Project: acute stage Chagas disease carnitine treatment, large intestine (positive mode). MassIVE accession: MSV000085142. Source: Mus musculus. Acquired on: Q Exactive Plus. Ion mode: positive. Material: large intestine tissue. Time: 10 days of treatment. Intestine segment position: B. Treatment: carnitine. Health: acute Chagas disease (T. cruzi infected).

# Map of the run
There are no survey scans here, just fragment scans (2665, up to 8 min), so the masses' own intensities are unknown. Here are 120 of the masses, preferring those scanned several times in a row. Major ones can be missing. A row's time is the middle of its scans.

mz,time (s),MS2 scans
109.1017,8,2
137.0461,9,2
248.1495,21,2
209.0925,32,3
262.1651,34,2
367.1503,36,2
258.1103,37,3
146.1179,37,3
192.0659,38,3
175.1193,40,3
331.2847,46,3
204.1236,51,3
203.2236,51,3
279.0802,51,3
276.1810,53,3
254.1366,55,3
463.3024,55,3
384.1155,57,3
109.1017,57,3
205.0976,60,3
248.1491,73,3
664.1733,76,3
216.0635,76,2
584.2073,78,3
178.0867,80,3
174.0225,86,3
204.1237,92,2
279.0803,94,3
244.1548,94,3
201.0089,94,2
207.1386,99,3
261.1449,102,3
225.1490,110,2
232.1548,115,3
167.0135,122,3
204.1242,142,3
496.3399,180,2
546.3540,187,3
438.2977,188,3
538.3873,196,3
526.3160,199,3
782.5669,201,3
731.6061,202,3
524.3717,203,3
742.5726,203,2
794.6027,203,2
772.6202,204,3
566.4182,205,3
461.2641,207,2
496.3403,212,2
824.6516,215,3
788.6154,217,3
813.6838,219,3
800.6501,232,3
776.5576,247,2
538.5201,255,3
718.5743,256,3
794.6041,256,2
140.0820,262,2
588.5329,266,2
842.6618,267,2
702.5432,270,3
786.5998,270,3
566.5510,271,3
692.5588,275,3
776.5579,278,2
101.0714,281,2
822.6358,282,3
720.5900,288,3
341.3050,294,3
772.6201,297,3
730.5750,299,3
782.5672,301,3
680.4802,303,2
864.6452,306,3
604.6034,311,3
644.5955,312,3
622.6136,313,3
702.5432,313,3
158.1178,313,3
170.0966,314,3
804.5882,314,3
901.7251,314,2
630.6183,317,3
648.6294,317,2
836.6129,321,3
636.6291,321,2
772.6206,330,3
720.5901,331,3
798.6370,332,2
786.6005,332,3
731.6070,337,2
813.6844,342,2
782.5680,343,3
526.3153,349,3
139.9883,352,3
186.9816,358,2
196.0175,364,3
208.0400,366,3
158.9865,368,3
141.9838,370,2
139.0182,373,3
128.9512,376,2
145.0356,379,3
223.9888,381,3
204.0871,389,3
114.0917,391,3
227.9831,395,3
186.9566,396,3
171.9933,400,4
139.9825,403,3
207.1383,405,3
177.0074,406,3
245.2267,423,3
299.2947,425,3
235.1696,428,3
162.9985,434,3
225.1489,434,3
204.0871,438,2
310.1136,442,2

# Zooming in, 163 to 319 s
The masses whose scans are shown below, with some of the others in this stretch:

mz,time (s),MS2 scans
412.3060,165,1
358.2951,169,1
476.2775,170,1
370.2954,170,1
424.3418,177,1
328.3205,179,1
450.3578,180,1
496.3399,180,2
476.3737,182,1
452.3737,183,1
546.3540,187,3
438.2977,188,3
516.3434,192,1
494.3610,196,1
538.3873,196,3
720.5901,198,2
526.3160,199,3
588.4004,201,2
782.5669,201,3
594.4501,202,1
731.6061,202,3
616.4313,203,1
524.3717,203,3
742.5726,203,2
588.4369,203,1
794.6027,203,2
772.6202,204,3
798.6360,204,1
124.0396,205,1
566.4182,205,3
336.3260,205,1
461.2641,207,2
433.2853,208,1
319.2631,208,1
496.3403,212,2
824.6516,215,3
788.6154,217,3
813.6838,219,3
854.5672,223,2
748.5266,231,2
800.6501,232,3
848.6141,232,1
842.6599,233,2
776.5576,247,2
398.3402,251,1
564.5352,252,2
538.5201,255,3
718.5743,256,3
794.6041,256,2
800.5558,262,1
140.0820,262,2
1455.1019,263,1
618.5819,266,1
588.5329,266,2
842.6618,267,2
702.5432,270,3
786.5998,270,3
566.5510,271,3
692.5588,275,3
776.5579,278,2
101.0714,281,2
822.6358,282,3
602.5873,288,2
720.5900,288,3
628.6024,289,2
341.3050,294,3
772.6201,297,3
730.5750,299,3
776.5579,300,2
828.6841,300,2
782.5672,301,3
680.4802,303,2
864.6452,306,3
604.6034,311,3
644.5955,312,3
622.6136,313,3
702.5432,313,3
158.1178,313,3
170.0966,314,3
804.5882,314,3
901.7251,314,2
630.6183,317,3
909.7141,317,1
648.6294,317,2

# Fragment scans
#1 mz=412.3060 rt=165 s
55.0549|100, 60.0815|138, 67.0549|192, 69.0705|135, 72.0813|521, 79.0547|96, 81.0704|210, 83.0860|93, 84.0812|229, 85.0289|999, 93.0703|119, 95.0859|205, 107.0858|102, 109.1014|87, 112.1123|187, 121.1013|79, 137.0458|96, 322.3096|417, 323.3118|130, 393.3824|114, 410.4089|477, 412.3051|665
acylcarnitine; CAR 16:2;O; C23H41NO5; [M+H]+. The places of the oxygens and of any double bond are not determined.

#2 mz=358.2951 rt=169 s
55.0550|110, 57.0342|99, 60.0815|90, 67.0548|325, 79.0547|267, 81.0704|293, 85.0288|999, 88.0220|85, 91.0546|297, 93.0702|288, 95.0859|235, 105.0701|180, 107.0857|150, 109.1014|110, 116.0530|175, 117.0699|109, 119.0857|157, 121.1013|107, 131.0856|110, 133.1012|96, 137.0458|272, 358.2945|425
Assigned product ions: 91.0546 C7H7+, 85.0288 C4H5O2+, 81.0704 C6H9+, 67.0548 C5H7+. [M+H]+ of CAR 13:0, C20H39NO4 (rule-based lipid annotation).

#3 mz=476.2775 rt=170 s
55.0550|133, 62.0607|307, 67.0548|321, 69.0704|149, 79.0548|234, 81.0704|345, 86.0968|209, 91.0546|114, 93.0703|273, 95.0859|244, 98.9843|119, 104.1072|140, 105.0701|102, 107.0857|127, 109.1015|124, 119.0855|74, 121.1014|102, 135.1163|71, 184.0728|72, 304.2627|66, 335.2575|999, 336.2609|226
The ion is C23H43NO7P+. (p = 1.00) Class: Glycerophospholipids.

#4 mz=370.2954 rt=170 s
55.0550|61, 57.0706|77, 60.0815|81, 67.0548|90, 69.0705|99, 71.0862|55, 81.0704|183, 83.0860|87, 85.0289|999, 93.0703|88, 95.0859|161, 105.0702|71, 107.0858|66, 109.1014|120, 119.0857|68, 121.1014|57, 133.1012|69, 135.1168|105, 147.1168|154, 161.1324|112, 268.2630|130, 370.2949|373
Assigned product ions: 147.1168 C11H15+, 95.0859 C7H11+, 85.0289 C4H5O2+, 81.0704 C6H9+. [M+H]+ of CAR 14:1, C21H39NO4 (rule-based lipid annotation).

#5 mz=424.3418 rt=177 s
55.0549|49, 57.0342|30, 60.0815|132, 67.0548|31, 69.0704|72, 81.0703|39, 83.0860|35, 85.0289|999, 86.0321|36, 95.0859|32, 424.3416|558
Fragment formulas: 85.0289 C4H5O2+, 69.0704 C5H9+, 60.0815 C3H10N+, 55.0549 C4H7+. The ion is C25H46NO4+. (p = 1.00) Class: Fatty Acyls.

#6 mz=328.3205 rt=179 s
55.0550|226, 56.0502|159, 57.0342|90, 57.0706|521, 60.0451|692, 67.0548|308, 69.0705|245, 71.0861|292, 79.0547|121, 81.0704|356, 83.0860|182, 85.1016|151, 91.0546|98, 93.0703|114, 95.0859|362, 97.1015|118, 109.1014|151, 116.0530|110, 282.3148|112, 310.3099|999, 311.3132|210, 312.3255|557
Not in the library, but it fragments like SPB 17:1;O2 offset by +42.0470 = +C3H6. That gives C20H41NO2 ([M+H]+). The scaffold is a hypothesis.

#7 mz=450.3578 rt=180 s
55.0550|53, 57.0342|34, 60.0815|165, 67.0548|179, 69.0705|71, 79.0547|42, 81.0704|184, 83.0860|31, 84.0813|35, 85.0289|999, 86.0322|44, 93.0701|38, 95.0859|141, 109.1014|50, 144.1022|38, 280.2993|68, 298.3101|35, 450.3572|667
Lipid: CAR 20:3 (C27H47NO4, [M+H]+).

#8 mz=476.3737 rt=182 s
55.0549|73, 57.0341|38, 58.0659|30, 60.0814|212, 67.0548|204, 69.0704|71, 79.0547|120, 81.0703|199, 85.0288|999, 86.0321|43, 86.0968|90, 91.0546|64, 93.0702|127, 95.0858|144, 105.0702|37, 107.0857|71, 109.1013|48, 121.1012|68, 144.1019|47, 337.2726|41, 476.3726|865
[M+H]+ of CAR 22:4, C29H49NO4 (rule-based lipid annotation). The chain is known only by its carbons and double bonds.

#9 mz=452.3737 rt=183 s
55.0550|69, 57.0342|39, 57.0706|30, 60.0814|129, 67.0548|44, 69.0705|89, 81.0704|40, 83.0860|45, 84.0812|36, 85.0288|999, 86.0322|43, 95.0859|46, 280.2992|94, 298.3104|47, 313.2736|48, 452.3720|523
Assigned ions: 280.2992 C19H38N+, 85.0288 C4H5O2+, 69.0705 C5H9+, 60.0814 C3H10N+. The ion is C27H50NO4+. (p = 1.00) Class: Fatty Acyls.

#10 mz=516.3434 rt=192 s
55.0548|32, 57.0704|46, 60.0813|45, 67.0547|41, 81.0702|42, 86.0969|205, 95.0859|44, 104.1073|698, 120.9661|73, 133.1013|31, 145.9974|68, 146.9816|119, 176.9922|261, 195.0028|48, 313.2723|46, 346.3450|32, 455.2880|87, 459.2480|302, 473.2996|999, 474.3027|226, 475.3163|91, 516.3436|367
Likely the lipid LPC O-17:1 (C25H52NO6P, [M+Na]+). (p = 0.87)

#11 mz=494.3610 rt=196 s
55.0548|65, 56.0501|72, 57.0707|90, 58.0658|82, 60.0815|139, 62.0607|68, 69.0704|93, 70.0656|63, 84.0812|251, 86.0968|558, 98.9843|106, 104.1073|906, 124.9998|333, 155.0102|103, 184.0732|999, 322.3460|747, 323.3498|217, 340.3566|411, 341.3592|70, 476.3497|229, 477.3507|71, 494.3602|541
Elutes with scan 10, and the two masses fit one molecule, C25H52NO6P, as [M+Na]+ there and [M+H]+ here. That would make the ion C25H53NO6P+.

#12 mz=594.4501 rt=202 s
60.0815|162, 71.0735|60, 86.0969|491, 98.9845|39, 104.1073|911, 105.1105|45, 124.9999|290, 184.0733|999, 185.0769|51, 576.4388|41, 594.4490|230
[M+H]+ of LPC 23:0, C31H64NO7P (rule-based lipid annotation). Branching and the place of the chain on the backbone are not determined.

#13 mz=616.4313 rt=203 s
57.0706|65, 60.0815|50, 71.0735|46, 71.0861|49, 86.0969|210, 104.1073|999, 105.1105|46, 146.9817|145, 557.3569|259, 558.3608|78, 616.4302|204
Appears at about the same time as scan 12, and together they fit one molecule, C31H64NO7P, as [M+H]+ there and [M+Na]+ here. That would make the ion C31H64NNaO7P+.

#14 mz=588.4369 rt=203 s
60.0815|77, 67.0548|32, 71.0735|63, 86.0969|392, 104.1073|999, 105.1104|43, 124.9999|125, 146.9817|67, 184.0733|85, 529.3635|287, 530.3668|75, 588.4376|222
Precursor loses C3H9N to 529.3635. Fragment formulas: 104.1073 C5H14NO+, 86.0969 C5H12N+. Likely the lipid LPC O-22:0 (C30H64NO6P, [M+Na]+). (p = 0.73)

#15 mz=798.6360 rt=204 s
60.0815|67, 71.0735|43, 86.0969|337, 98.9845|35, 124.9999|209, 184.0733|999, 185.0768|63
Likely the lipid PC O-38:3 (C46H88NO7P, [M+H]+). This scan alone may not settle the call. (p = 0.86)

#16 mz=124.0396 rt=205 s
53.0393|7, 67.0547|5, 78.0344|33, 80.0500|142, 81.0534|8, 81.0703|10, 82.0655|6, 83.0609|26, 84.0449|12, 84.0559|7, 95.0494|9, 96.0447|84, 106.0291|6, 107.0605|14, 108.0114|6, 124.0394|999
Precursor loses CO to 96.0447, CO2 to 80.0500, CH2O2 to 78.0344. Assigned ions: 96.0447 C5H6NO+, 80.0500 C5H6N+, 78.0344 C5H4N+. Tentatively nicotinic acid, O=C(O)c1cccnc1 (C6H5NO2, [M+H]+). (p = 0.66). Class: Pyridines and derivatives.
Ranked candidates for C6H5NO2 [M+H]+:
  66% nicotinic acid, O=C(O)c1cccnc1
  34% none of these

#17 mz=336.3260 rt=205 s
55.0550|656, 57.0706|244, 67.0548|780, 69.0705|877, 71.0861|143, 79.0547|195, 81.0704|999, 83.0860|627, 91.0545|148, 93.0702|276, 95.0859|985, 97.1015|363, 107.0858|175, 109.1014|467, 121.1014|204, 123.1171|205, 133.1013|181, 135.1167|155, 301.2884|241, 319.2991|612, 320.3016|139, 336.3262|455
Precursor loses NH3 to 319.2991, H2O + NH3 to 301.2884. Peaks explained: 95.0859 C7H11+, 81.0704 C6H9+, 69.0705 C5H9+, 67.0548 C5H7+. A weak lead: FA 22:2 amide, C22H41NO, [M+H]+. (p = 0.61)

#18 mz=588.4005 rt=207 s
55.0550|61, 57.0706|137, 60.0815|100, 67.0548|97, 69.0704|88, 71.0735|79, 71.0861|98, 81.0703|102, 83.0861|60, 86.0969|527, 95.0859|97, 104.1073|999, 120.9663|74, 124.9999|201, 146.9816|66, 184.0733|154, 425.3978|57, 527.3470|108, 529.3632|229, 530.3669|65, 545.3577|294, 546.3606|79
Assigned ions: 545.3577 C27H55NaO7P+, 529.3632 C27H55NaO6P+, 104.1073 C5H14NO+, 86.0969 C5H12N+. Likely the lipid LPC 21:0 (C29H60NO7P, [M+Na]+). (p = 0.74)

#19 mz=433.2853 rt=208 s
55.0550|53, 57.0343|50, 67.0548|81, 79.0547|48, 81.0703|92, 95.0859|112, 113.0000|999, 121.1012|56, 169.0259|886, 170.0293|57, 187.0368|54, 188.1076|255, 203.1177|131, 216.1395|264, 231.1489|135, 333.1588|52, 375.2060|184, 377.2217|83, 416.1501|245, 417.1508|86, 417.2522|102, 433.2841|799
Best ion formula, uncertain: C28H37N2O2+. This scan alone may not settle the call.

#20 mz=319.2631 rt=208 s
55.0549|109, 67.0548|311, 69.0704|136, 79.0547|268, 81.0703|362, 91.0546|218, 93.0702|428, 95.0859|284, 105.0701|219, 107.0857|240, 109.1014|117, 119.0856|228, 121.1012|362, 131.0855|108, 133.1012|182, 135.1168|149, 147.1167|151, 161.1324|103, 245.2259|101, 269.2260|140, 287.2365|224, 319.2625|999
Precursor loses CH4O to 287.2365. Fragments: 121.1012 C9H13+, 93.0702 C7H9+, 81.0703 C6H9+, 67.0548 C5H7+. A weak lead: FA 20:3;O methyl ester, C21H36O3, [M+H-H2O]+. (p = 0.74)

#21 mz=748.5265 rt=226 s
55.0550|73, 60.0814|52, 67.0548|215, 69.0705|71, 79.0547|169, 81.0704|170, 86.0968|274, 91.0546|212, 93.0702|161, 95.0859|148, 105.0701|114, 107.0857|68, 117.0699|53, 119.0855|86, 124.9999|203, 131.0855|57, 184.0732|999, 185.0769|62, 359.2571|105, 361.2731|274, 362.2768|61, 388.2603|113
The ion is C43H75NO7P+. (p = 0.99) Class: Glycerophospholipids.

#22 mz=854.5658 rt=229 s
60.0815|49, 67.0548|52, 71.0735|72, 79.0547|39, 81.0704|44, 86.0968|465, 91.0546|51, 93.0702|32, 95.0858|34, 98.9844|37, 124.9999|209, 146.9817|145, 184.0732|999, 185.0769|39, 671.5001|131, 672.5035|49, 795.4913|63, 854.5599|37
The ion is C48H82NNaO8P+. (p = 0.91) Class: Glycerophospholipids. Another ion of the same compound would help confirm this.

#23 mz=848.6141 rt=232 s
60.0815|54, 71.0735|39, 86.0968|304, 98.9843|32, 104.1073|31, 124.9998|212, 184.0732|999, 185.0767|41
Fragment formulas: 184.0732 C5H15NO4P+, 124.9998 C2H6O4P+, 86.0968 C5H12N+. The ion is C49H87NO8P+. (p = 0.99) Class: Glycerophospholipids.

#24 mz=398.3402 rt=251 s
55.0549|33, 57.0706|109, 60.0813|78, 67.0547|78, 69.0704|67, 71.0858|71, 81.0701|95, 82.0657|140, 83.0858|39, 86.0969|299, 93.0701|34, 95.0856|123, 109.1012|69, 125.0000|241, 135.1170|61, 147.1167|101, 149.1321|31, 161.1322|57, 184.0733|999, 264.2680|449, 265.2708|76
Fragments with one fitting formula: 147.1167 C11H15+, 95.0856 C7H11+, 86.0969 C5H12N+, 82.0657 C5H8N+, 57.0706 C4H9+.

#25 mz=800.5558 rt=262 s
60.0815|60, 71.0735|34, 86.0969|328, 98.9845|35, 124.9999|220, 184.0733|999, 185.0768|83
The ion is C45H80NNaO7P+. (p = 0.97) Class: Glycerophospholipids. Another ion of the same compound would help confirm this.

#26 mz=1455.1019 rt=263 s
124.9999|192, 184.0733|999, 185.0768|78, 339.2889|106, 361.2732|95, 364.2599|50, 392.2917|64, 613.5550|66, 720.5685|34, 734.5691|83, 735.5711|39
Fragments: 184.0733 C5H15NO4P+, 124.9999 C2H6O4P+. Best ion formula, uncertain: C79H158NO17P2+. (p = 0.76)

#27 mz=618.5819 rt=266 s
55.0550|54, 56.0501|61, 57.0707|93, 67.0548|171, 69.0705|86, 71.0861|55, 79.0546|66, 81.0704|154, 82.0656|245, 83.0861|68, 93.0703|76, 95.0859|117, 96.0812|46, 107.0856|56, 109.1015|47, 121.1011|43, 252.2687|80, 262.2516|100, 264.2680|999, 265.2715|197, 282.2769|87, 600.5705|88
C40H76NO3+; most likely C40H75NO3 as [M+H]+. No structure assigned. (p = 0.98)

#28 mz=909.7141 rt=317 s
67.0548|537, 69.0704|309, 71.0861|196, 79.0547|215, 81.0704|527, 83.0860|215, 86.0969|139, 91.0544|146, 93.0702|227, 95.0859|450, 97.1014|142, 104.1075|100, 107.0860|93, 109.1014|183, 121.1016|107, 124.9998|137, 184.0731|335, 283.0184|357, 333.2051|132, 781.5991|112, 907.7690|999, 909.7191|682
Fragments with one fitting formula: 95.0859 C7H11+, 93.0702 C7H9+, 81.0704 C6H9+, 69.0704 C5H9+, 67.0548 C5H7+.

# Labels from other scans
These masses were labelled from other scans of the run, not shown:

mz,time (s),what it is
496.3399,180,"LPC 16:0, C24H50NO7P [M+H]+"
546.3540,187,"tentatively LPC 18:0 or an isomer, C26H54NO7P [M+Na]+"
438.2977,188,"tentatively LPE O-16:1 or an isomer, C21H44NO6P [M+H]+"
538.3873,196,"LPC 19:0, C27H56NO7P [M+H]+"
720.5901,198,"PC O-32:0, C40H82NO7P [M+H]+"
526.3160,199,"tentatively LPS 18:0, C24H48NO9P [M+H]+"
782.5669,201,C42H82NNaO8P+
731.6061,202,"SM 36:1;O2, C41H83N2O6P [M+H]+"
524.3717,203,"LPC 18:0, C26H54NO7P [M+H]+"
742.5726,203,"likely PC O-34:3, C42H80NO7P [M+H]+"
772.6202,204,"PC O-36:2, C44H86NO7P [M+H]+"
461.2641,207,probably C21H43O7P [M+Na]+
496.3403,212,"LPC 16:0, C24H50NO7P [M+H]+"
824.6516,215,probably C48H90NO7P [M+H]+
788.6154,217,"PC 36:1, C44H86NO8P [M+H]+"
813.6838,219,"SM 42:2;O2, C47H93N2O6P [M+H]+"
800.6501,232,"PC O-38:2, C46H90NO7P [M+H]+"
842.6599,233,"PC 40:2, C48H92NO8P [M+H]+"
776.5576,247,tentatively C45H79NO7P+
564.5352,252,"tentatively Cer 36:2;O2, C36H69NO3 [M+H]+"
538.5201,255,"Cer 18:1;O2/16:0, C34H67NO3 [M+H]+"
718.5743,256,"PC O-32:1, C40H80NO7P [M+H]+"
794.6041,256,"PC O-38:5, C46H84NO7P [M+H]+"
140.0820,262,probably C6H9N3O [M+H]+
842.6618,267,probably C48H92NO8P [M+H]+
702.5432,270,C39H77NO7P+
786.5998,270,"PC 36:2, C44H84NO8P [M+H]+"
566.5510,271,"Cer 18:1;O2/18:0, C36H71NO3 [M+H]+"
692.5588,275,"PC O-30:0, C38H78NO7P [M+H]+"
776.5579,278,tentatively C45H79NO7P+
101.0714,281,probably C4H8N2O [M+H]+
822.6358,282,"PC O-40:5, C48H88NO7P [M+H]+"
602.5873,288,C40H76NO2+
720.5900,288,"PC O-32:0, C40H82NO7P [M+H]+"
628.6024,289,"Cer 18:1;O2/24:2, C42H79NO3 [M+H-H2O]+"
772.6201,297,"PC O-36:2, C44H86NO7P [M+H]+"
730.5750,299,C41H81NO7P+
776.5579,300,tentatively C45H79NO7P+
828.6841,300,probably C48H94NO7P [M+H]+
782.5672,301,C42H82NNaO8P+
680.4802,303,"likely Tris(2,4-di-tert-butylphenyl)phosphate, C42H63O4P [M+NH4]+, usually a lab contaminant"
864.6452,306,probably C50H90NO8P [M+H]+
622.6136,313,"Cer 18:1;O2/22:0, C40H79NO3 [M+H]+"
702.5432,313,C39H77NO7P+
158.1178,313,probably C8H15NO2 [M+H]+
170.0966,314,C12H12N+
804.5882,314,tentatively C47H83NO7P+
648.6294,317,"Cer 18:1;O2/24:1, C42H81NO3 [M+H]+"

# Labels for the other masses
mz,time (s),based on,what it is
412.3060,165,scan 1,"CAR 16:2;O, C23H41NO5 [M+H]+"
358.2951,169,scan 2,"CAR 13:0, C20H39NO4 [M+H]+"
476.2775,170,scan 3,C23H43NO7P+
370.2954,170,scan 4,"CAR 14:1, C21H39NO4 [M+H]+"
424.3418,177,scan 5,C25H46NO4+
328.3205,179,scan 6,probably C20H41NO2 [M+H]+
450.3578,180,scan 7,"CAR 20:3, C27H47NO4 [M+H]+"
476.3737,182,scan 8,"CAR 22:4, C29H49NO4 [M+H]+"
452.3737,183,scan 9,C27H50NO4+
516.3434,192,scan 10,"likely LPC O-17:1, C25H52NO6P [M+Na]+"
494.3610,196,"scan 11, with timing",probably [M+H]+ of the molecule that gives 516.3434 (likely LPC O-17:1)
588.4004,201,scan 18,"likely LPC 21:0, C29H60NO7P [M+Na]+"
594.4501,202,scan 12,"LPC 23:0, C31H64NO7P [M+H]+"
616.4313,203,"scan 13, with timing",probably [M+Na]+ of the molecule that gives 594.4501 (LPC 23:0)
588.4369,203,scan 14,"likely LPC O-22:0, C30H64NO6P [M+Na]+"
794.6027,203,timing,probably [M+Na]+ of the molecule that gives 772.6202 (PC O-36:2)
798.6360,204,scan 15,"likely PC O-38:3, C46H88NO7P [M+H]+"
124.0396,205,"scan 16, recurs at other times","tentatively nicotinic acid, C6H5NO2 [M+H]+ (perhaps background, or a peak's tail)"
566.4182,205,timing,probably [M+H]+ of the molecule that gives 588.4004 (likely LPC 21:0)
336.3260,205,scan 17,"tentatively FA 22:2 amide, C22H41NO [M+H]+, usually a lab contaminant"
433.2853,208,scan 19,tentatively C28H37N2O2+
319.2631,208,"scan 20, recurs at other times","tentatively FA 20:3;O methyl ester, C21H36O3 [M+H-H2O]+ (perhaps background, or a peak's tail)"
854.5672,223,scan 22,probably C48H82NNaO8P+
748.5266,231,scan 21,C43H75NO7P+
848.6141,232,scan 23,C49H87NO8P+
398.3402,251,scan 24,unlabelled
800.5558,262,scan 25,probably C45H80NNaO7P+
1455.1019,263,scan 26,tentatively C79H158NO17P2+
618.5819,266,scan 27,probably C40H75NO3 [M+H]+
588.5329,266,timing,probably [M+Na]+ of the molecule that gives 566.5510 (Cer 18:1;O2/18:0)
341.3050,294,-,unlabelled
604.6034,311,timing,probably [M+H-H2O]+ of the molecule that gives 622.6136 (Cer 18:1;O2/22:0)
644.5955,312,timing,probably [M+Na]+ of the molecule that gives 622.6136 (Cer 18:1;O2/22:0)
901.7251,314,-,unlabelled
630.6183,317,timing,probably [M+H-H2O]+ of the molecule that gives 648.6294 (Cer 18:1;O2/24:1)
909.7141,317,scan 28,unlabelled

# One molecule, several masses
- At 192 s, 2 masses probably come from one molecule, likely LPC O-17:1 (C25H52NO6P): 516.3434 [M+Na]+ and 494.3610 [M+H]+.
- At 201 s, 2 masses probably come from one molecule, likely LPC 21:0 (C29H60NO7P): 588.4004 [M+Na]+ and 566.4182 [M+H]+.
- At 202 s, 2 masses probably come from one molecule, LPC 23:0 (C31H64NO7P): 594.4501 [M+H]+ and 616.4313 [M+Na]+.
- At 204 s, 2 masses probably come from one molecule, PC O-36:2 (C44H86NO7P): 772.6202 [M+H]+ and 794.6027 [M+Na]+.
- At 271 s, 2 masses probably come from one molecule, Cer 18:1;O2/18:0 (C36H71NO3): 566.5510 [M+H]+ and 588.5329 [M+Na]+.
- At 313 s, 3 masses probably come from one molecule, Cer 18:1;O2/22:0 (C40H79NO3): 622.6136 [M+H]+, 644.5955 [M+Na]+ and 604.6034 [M+H-H2O]+.
- At 317 s, 2 masses probably come from one molecule, Cer 18:1;O2/24:1 (C42H81NO3): 648.6294 [M+H]+ and 630.6183 [M+H-H2O]+.